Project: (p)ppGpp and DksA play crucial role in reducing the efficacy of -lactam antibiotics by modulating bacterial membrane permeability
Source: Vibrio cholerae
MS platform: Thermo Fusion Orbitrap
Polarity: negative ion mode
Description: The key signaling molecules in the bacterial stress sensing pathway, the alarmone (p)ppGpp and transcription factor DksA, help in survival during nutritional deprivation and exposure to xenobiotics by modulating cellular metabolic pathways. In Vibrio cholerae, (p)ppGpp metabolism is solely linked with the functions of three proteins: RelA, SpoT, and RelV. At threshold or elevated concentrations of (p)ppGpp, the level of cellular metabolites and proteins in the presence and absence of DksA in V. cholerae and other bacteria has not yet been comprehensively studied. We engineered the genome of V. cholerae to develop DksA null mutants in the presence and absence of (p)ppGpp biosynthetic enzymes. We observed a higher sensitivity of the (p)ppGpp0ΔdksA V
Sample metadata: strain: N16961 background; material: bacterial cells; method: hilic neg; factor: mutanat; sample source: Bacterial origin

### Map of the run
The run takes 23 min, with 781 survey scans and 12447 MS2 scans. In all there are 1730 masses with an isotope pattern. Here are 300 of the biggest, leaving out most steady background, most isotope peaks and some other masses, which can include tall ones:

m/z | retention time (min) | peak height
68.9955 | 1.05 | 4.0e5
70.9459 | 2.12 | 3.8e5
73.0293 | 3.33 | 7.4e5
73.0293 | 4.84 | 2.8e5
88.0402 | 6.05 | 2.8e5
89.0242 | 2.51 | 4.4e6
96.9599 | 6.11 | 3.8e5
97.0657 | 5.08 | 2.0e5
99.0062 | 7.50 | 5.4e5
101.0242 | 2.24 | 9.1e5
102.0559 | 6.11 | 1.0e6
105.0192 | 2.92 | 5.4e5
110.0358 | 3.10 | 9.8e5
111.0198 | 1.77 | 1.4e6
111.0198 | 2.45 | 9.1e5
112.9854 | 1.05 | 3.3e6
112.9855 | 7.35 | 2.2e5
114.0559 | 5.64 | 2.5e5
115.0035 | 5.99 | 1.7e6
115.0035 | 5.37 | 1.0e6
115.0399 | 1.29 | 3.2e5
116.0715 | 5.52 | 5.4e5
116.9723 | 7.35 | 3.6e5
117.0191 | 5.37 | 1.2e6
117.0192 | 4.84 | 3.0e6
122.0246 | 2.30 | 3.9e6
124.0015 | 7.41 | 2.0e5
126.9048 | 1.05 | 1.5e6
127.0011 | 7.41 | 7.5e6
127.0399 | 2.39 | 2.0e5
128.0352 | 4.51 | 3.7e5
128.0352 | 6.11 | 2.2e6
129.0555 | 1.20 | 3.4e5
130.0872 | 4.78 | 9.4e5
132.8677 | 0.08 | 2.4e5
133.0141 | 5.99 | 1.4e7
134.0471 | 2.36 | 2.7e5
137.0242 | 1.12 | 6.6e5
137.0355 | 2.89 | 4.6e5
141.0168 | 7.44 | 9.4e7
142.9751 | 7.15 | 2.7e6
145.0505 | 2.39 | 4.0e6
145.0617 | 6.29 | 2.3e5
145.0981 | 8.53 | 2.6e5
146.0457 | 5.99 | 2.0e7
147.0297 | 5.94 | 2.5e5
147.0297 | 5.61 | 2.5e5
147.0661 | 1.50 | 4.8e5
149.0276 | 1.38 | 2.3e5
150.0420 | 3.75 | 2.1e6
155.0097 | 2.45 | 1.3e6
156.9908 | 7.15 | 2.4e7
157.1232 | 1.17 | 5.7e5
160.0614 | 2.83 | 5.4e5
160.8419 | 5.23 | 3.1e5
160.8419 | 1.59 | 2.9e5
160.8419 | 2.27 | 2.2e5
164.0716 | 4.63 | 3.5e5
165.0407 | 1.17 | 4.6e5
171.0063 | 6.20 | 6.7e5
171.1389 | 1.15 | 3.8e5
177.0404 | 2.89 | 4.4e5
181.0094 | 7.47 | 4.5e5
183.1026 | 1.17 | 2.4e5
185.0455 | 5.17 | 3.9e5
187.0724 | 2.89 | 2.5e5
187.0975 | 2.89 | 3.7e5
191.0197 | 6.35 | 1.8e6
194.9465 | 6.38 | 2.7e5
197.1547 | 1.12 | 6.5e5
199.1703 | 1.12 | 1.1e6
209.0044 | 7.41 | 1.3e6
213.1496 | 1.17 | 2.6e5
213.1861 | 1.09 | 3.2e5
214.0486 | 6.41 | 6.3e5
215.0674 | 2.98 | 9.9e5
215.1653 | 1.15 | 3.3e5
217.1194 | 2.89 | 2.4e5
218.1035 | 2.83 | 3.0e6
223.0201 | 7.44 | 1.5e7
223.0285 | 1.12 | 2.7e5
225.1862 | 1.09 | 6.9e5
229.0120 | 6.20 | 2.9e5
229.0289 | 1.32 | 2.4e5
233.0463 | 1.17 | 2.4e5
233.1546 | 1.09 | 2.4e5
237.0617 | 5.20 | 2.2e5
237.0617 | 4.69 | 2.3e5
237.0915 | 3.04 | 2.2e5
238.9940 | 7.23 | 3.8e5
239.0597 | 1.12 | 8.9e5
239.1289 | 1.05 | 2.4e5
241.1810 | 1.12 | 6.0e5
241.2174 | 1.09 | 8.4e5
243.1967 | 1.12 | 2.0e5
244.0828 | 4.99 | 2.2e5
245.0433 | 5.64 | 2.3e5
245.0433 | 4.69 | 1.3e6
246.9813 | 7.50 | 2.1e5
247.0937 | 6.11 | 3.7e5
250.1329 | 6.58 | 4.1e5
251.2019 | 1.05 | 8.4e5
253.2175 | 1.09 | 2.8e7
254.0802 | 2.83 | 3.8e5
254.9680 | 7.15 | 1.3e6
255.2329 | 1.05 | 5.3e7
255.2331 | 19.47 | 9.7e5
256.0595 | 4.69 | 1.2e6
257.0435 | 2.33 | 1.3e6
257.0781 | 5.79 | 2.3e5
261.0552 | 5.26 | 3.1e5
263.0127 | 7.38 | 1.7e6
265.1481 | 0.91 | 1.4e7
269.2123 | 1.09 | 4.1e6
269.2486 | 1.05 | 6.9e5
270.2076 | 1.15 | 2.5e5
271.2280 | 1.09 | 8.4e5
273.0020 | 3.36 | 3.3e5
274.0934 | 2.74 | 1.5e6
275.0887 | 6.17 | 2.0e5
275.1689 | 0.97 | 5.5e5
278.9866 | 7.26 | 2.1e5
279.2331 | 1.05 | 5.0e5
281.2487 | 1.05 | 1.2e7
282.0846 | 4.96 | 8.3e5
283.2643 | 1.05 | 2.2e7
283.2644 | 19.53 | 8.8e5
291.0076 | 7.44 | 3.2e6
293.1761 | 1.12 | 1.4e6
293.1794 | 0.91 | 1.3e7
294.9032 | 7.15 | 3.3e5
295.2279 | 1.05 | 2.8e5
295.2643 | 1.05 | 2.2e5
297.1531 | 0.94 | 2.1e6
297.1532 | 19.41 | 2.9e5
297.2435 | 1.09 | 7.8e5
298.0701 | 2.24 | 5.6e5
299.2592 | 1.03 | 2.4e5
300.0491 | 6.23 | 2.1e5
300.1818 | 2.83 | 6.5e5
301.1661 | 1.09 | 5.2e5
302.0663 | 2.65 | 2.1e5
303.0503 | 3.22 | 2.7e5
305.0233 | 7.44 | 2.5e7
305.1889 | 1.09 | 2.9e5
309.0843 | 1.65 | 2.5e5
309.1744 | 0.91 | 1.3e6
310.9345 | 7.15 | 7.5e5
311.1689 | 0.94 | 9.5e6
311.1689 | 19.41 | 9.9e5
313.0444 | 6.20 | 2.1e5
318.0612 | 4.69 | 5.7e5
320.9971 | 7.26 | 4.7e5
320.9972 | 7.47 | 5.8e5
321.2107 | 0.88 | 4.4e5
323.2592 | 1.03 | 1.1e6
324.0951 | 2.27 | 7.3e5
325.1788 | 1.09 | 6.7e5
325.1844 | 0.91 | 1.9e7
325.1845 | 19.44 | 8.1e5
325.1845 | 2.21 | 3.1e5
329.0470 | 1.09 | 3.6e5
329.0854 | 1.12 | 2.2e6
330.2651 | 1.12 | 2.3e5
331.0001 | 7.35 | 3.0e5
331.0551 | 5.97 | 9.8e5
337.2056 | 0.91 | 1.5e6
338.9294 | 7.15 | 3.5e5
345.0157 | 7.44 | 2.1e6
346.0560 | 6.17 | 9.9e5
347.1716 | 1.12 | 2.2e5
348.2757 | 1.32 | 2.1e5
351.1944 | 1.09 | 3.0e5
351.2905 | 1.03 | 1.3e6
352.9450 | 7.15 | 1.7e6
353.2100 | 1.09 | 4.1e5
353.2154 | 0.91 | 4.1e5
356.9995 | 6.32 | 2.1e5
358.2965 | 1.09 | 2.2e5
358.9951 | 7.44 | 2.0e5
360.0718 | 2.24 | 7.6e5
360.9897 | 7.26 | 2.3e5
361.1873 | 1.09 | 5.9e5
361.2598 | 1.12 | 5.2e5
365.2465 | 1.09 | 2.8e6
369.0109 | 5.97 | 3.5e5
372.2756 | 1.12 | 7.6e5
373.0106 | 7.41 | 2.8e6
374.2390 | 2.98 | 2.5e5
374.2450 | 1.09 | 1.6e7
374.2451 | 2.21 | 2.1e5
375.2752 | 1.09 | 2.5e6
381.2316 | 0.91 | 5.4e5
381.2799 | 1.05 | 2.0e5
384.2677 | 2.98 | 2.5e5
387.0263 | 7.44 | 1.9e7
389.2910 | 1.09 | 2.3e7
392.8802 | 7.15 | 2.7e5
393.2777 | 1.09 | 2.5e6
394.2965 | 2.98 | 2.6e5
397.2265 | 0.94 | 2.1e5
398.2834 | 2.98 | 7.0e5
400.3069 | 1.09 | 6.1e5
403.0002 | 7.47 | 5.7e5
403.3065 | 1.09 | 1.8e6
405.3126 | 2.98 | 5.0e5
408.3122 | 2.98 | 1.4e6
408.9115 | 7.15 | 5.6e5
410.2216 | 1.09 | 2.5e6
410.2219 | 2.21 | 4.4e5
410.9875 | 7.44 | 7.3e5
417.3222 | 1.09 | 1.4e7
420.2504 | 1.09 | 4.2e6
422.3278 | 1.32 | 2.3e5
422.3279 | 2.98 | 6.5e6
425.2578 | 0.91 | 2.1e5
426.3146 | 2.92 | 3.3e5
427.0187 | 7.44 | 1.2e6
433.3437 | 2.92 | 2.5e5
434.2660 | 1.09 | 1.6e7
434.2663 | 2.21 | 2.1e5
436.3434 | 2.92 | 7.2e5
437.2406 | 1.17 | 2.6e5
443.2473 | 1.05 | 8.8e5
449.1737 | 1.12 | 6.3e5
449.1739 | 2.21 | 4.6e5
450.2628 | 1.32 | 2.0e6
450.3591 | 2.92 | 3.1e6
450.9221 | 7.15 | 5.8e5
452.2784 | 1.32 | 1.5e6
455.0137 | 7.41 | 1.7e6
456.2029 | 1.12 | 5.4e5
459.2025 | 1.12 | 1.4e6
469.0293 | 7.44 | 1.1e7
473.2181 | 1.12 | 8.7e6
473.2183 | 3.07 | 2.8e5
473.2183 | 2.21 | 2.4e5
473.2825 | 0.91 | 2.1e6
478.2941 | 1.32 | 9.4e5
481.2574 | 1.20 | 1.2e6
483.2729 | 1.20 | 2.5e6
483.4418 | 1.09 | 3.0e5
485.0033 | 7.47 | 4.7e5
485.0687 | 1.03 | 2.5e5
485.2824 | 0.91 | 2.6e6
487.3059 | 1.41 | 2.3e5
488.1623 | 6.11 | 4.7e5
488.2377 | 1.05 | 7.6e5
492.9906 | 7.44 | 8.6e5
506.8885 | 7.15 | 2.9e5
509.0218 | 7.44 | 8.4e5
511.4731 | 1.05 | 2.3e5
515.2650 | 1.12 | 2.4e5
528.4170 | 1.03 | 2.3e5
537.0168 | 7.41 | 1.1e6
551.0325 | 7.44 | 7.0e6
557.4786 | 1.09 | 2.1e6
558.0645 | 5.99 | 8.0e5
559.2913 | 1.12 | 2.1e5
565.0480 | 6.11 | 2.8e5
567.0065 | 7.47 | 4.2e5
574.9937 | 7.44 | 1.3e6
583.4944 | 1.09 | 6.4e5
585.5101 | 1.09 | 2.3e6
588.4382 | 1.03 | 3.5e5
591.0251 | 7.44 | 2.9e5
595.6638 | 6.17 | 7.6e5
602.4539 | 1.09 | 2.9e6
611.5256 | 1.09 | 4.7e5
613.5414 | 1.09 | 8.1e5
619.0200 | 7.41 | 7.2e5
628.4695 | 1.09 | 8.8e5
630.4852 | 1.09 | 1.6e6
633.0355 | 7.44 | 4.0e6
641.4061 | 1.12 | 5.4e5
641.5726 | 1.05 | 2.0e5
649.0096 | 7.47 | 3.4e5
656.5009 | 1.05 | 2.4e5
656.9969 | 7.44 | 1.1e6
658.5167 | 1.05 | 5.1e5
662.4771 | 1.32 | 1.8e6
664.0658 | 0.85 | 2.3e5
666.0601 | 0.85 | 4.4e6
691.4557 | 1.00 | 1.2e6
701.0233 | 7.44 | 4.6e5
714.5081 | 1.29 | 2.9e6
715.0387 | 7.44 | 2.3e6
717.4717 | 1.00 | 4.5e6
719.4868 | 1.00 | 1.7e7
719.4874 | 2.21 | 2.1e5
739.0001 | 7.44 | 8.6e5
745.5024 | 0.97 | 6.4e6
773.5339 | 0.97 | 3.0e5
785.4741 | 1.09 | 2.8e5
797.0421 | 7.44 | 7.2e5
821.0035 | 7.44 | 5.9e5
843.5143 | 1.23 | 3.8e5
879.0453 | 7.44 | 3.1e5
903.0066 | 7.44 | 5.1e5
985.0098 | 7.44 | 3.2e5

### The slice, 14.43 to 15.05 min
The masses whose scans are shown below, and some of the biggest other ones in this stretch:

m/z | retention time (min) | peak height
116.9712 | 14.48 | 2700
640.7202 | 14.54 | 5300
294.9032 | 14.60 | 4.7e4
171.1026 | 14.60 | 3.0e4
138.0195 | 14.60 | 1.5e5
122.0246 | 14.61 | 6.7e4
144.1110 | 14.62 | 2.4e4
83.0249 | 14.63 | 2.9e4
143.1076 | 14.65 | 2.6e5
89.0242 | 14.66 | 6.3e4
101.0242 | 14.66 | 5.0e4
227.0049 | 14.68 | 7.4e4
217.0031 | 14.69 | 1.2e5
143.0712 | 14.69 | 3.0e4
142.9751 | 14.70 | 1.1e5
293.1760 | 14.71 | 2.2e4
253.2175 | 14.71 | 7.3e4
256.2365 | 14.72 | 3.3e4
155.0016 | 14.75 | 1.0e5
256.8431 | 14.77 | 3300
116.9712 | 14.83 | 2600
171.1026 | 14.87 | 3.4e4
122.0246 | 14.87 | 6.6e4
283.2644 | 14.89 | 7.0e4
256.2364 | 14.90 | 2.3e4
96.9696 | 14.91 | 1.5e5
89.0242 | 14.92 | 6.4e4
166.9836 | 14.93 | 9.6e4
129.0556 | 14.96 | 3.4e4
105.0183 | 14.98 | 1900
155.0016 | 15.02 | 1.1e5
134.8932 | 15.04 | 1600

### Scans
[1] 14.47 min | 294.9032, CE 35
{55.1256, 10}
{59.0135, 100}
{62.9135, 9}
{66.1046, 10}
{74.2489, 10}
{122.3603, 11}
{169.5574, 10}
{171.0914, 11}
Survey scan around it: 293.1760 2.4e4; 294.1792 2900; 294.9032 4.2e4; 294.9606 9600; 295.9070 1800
Probably not a sample metabolite as such: salt cluster ion, C4H6O8ClK2-. This scan alone may not settle the call.

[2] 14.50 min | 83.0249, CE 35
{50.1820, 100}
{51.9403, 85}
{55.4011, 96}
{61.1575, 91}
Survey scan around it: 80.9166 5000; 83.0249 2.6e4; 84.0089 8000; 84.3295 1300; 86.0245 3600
Best ion formula, uncertain: C3H3N2O-. This scan alone may not settle the call. Much of the strong signal is not assigned to this ion.

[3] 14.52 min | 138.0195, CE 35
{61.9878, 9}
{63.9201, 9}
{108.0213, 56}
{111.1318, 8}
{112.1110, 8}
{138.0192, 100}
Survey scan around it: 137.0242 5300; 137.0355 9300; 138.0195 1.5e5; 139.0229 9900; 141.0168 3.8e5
Ion formula C6H4NO3-; adduct and structure open.

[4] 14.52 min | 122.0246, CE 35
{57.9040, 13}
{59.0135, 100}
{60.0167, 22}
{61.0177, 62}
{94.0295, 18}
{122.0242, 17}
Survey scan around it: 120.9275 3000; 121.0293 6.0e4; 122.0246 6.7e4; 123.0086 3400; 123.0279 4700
Likely formula C6H5NO2 ([M-H]-, ion C6H4NO2-).

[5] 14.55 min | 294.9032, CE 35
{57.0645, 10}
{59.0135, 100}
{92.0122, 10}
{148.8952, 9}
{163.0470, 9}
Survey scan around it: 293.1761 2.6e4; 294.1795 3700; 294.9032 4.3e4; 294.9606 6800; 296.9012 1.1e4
Probably not a sample metabolite as such: salt cluster ion, C4H6O8ClK2-. This scan alone may not settle the call.

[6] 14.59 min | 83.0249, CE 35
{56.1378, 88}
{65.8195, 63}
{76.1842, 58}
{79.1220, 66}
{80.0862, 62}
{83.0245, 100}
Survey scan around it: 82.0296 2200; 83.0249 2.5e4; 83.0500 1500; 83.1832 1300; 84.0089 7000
Best ion formula, uncertain: C3H3N2O-. This scan alone may not settle the call. Much of the strong signal is not assigned to this ion.

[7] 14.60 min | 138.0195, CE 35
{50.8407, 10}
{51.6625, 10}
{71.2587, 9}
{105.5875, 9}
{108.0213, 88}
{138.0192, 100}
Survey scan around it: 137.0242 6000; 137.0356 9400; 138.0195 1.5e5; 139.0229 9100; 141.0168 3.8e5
Ion formula C6H4NO3-; adduct and structure open. This scan alone may not settle the call.

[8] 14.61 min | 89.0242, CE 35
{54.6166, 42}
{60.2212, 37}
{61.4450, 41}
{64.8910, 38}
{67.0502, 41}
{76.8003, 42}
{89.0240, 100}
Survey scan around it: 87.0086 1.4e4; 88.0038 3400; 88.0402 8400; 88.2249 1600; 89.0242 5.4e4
Ion formula C3H5O3-; adduct and structure open. This scan alone may not settle the call. Much of the strong signal is not assigned to this ion.

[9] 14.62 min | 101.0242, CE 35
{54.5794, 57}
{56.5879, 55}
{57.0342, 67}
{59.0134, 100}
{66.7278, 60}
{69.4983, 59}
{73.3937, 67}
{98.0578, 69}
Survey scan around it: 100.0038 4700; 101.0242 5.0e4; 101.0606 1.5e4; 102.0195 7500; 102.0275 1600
Best ion formula, uncertain: C4H5O3-. Much of the strong signal is not assigned to this ion.

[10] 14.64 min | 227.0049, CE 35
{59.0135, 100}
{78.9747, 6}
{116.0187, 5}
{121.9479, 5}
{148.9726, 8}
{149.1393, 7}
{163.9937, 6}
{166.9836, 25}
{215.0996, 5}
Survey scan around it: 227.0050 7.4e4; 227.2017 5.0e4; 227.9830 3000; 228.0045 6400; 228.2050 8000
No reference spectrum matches. Formula: undetermined. Precursor loses C2H4O2 to 166.9836.

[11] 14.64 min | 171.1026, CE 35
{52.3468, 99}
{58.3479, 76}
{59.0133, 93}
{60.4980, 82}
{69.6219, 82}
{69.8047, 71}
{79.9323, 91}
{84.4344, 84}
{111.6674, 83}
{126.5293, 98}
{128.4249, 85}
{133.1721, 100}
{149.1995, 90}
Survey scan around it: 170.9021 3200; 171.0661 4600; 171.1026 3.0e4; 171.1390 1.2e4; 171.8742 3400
Best ion formula, uncertain: C9H15O3-. Much of the strong signal is not assigned to this ion.

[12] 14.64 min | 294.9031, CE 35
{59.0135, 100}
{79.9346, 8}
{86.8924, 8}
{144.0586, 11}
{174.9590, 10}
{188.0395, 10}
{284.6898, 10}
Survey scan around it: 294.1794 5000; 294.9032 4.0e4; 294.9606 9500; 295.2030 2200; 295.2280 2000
Probably not a sample metabolite as such: salt cluster ion, C4H6O8ClK2-. This scan alone may not settle the call.

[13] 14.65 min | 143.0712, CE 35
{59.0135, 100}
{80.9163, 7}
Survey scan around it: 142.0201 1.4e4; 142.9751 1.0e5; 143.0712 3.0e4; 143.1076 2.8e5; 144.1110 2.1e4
Best ion formula, uncertain: C7H11O3-. The spectrum may be mixed.

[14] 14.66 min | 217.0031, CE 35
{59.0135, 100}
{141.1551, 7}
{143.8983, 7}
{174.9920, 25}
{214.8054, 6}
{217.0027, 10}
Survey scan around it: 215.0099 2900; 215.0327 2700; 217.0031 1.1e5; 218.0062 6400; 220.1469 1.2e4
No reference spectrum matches. Formula: undetermined. Precursor loses C2H2O to 174.9920.

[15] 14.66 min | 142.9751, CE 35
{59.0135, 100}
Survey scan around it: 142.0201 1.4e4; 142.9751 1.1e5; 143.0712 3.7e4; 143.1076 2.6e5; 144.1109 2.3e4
Best ion formula, uncertain: C2H4ClO5-. This ion alone may not settle the call. The spectrum may be mixed.

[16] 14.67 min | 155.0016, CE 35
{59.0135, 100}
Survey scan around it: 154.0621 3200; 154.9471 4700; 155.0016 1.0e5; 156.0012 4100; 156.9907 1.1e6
Best ion formula, uncertain: C3H7O5S-. The call may need more than this one scan.
Ranked candidates for C3H8O5S [M-H]-:
- LLQ, O=S(=O)(O)CC(O)CO: 0.45
- 2,2-dihydroxypropane-1-sulfonic acid, CC(O)(O)CS(=O)(=O)O: 0.03
- something else: 0.52

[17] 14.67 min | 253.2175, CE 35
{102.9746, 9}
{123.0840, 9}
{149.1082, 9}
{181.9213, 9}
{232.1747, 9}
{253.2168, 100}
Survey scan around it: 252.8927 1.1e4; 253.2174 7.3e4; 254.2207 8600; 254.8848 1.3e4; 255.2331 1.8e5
Best ion formula, uncertain: C16H29O2-. This scan alone may not settle the call.

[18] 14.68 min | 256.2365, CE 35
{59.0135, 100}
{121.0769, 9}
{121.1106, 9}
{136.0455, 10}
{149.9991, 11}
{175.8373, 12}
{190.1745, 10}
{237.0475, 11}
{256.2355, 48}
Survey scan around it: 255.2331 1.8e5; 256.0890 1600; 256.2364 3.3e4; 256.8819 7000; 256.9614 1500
Likely formula C16H32O2 ([M-H]-, ion C16H31O2-). The selected precursor is its M+1 isotope peak.

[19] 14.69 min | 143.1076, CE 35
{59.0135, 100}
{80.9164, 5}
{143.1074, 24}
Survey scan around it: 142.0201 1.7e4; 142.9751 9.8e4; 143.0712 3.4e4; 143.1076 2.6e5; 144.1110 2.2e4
Likely formula C8H16O2 ([M-H]-, ion C8H15O2-).
Ranked candidates for C8H16O2 [M-H]-:
- octanoate, CCCCCCCC(=O)O: 0.07
- Hexyl acetate, CCCCCCOC(C)=O: 0.07
- Valproic acid, CCCC(CCC)C(=O)O: 0.05
- 3,3-dimethylhexanoic acid, CCCC(C)(C)CC(=O)O: 0.03
- something else: 0.78

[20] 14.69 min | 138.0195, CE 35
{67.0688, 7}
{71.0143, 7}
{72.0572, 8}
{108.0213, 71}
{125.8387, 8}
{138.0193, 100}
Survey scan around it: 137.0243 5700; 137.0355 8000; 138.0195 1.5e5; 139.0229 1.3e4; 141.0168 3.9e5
Likely formula C6H5NO3 ([M-H]-, ion C6H4NO3-).

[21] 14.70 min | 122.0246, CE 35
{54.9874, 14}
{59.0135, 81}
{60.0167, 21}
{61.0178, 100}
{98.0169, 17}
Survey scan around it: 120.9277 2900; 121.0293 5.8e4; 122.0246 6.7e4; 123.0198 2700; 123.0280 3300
Best ion formula, uncertain: C6H4NO2-. This scan alone may not settle the call.

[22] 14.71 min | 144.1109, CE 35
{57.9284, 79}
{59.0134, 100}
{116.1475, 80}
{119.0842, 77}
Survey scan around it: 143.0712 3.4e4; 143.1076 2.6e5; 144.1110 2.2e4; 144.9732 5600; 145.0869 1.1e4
Best ion formula, uncertain: C8H15O2-. The selected precursor is its M+1 isotope peak.

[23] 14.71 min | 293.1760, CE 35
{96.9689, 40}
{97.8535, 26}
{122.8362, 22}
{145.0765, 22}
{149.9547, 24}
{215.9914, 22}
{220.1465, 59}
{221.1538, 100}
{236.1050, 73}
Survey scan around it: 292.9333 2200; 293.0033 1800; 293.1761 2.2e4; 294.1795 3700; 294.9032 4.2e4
Ion formula C17H25O4-; adduct and structure open. This scan alone may not settle the call.

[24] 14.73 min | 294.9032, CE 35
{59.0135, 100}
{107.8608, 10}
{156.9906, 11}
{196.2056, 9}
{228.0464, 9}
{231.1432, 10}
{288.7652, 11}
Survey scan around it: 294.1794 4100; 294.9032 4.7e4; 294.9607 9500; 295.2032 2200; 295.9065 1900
Probably not a sample metabolite as such: salt cluster ion, C4H6O8ClK2-. This scan alone may not settle the call.

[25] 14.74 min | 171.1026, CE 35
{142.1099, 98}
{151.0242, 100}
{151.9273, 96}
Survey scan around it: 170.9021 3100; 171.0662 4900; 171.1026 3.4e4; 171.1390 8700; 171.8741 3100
Best ion formula, uncertain: C9H15O3-. Much of the strong signal is not assigned to this ion.

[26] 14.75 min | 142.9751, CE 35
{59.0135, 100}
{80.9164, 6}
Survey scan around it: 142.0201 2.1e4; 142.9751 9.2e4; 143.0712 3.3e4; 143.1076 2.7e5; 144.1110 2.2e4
Best ion formula, uncertain: C2H4ClO5-. This ion alone may not settle the call. The spectrum may be mixed.

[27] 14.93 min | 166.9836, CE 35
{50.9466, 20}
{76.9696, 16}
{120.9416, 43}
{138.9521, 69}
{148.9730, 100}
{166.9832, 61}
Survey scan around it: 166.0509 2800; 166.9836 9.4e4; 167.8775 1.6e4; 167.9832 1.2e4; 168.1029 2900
Reads as inorganic or metal-containing ion.

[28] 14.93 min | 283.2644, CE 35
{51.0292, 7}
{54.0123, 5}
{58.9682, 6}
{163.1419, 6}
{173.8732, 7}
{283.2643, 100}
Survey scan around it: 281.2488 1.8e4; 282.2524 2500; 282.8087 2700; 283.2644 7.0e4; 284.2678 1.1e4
Ion formula C18H35O2-; adduct and structure open. This scan alone may not settle the call.

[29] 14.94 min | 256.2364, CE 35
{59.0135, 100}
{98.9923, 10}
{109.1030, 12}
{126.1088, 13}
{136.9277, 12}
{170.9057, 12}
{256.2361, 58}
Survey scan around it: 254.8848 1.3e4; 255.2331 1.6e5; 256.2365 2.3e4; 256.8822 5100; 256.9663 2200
Likely formula C16H32O2 ([M-H]-, ion C16H31O2-). The selected precursor is its M+1 isotope peak.

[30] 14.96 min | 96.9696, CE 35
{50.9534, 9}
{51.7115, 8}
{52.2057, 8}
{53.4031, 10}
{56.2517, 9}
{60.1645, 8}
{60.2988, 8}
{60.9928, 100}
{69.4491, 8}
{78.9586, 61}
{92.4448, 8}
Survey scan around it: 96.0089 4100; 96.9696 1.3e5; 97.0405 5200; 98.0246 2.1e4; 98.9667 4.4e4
Likely formula CH3ClO3 ([M-H]-, ion CH2ClO3-). This scan alone may not settle the call.
Ranked candidates:
- chloromethanetriol, OC(O)(O)Cl as [M-H]-: 0.24
- Carbonic acid, O=C(O)O as [M+Cl]-: 0.07
- something else: 0.69

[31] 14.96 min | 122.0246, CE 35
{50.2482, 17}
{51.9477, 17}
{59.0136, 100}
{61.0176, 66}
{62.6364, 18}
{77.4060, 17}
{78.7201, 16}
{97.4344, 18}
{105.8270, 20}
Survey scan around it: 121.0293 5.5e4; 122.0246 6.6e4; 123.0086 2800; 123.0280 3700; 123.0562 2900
Best ion formula, uncertain: C6H4NO2-. This scan alone may not settle the call.

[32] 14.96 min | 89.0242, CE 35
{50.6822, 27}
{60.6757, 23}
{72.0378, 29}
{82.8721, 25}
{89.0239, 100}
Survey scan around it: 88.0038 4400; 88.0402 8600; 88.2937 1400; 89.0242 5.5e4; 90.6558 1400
Ion formula C3H5O3-; adduct and structure open. Possibly formed in the source. Much of the strong signal is not assigned to this ion.

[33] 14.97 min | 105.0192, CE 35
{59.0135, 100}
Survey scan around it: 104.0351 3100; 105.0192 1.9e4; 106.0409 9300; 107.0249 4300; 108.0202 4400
Ion formula C3H5O4-; adduct and structure open. This scan alone may not settle the call.

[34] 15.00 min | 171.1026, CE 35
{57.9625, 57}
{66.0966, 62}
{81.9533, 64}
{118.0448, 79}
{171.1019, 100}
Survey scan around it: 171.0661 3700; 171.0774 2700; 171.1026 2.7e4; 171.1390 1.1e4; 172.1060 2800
Best ion formula, uncertain: C9H15O3-. This scan alone may not settle the call. Much of the strong signal is not assigned to this ion.

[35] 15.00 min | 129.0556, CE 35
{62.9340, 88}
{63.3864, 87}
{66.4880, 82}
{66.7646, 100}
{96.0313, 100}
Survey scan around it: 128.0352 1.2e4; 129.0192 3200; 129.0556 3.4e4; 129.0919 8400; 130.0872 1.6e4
Ion formula C6H9O3-; adduct and structure open. This scan alone may not settle the call. Much of the strong signal is not assigned to this ion.

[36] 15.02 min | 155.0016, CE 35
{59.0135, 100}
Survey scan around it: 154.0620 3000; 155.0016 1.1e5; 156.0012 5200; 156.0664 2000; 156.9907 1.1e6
Best ion formula, uncertain: C3H7O5S-. The call may need more than this one scan.
Ranked candidates for C3H8O5S [M-H]-:
- LLQ, O=S(=O)(O)CC(O)CO: 0.45
- 2,2-dihydroxypropane-1-sulfonic acid, CC(O)(O)CS(=O)(=O)O: 0.03
- something else: 0.52

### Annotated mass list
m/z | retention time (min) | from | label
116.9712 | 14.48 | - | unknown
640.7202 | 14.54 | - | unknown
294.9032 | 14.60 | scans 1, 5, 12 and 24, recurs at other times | probably a salt cluster ion (perhaps background, or a peak's tail)
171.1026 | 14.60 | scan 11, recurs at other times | tentatively C9H15O3- (the spectrum may be mixed) (perhaps background, or a peak's tail)
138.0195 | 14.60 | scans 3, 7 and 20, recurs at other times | probably C6H5NO3 [M-H]- (perhaps background, or a peak's tail)
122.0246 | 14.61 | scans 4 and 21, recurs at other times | probably C6H5NO2 [M-H]- (perhaps background, or a peak's tail)
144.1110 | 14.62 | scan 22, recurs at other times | perhaps an isotope peak of C8H15O2- (perhaps background, or a peak's tail)
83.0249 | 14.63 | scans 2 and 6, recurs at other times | tentatively C3H3N2O- (the spectrum may be mixed) (perhaps background, or a peak's tail)
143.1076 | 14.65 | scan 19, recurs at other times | probably C8H16O2 [M-H]- (perhaps background, or a peak's tail)
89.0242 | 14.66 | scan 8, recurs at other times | probably C3H5O3- (the spectrum may be mixed) (perhaps background, or a peak's tail)
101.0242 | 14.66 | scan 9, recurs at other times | tentatively C4H5O3- (the spectrum may be mixed) (perhaps background, or a peak's tail)
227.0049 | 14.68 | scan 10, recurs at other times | unknown (perhaps background, or a peak's tail)
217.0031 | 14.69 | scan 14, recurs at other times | unknown (perhaps background, or a peak's tail)
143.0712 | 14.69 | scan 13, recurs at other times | tentatively C7H11O3- (the spectrum may be mixed) (perhaps background, or a peak's tail)
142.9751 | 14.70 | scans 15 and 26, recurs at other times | tentatively C2H4ClO5- (the spectrum may be mixed) (perhaps background, or a peak's tail)
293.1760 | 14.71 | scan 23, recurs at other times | probably C17H25O4- (perhaps background, or a peak's tail)
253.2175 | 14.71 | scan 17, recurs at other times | tentatively C16H29O2- (perhaps background, or a peak's tail)
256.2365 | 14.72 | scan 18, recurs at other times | perhaps an isotope peak of C16H31O2- (perhaps background, or a peak's tail)
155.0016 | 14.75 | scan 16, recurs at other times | tentatively C3H7O5S- (perhaps background, or a peak's tail)
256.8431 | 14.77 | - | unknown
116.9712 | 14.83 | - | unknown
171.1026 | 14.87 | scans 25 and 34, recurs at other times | tentatively C9H15O3- (the spectrum may be mixed) (perhaps background, or a peak's tail)
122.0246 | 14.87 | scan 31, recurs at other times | tentatively C6H4NO2- (perhaps background, or a peak's tail)
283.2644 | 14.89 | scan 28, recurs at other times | probably C18H35O2- (perhaps background, or a peak's tail)
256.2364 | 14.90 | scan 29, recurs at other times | perhaps an isotope peak of C16H31O2- (perhaps background, or a peak's tail)
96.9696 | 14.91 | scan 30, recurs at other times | probably CH3ClO3 [M-H]- (perhaps background, or a peak's tail)
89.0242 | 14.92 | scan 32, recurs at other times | probably C3H5O3- (the spectrum may be mixed) (perhaps background, or a peak's tail)
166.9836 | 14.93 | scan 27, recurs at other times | probably an inorganic or metal-containing ion (perhaps background, or a peak's tail)
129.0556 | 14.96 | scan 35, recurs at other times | probably C6H9O3- (the spectrum may be mixed) (perhaps background, or a peak's tail)
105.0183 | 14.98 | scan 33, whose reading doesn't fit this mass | unknown
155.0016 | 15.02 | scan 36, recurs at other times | tentatively C3H7O5S- (perhaps background, or a peak's tail)
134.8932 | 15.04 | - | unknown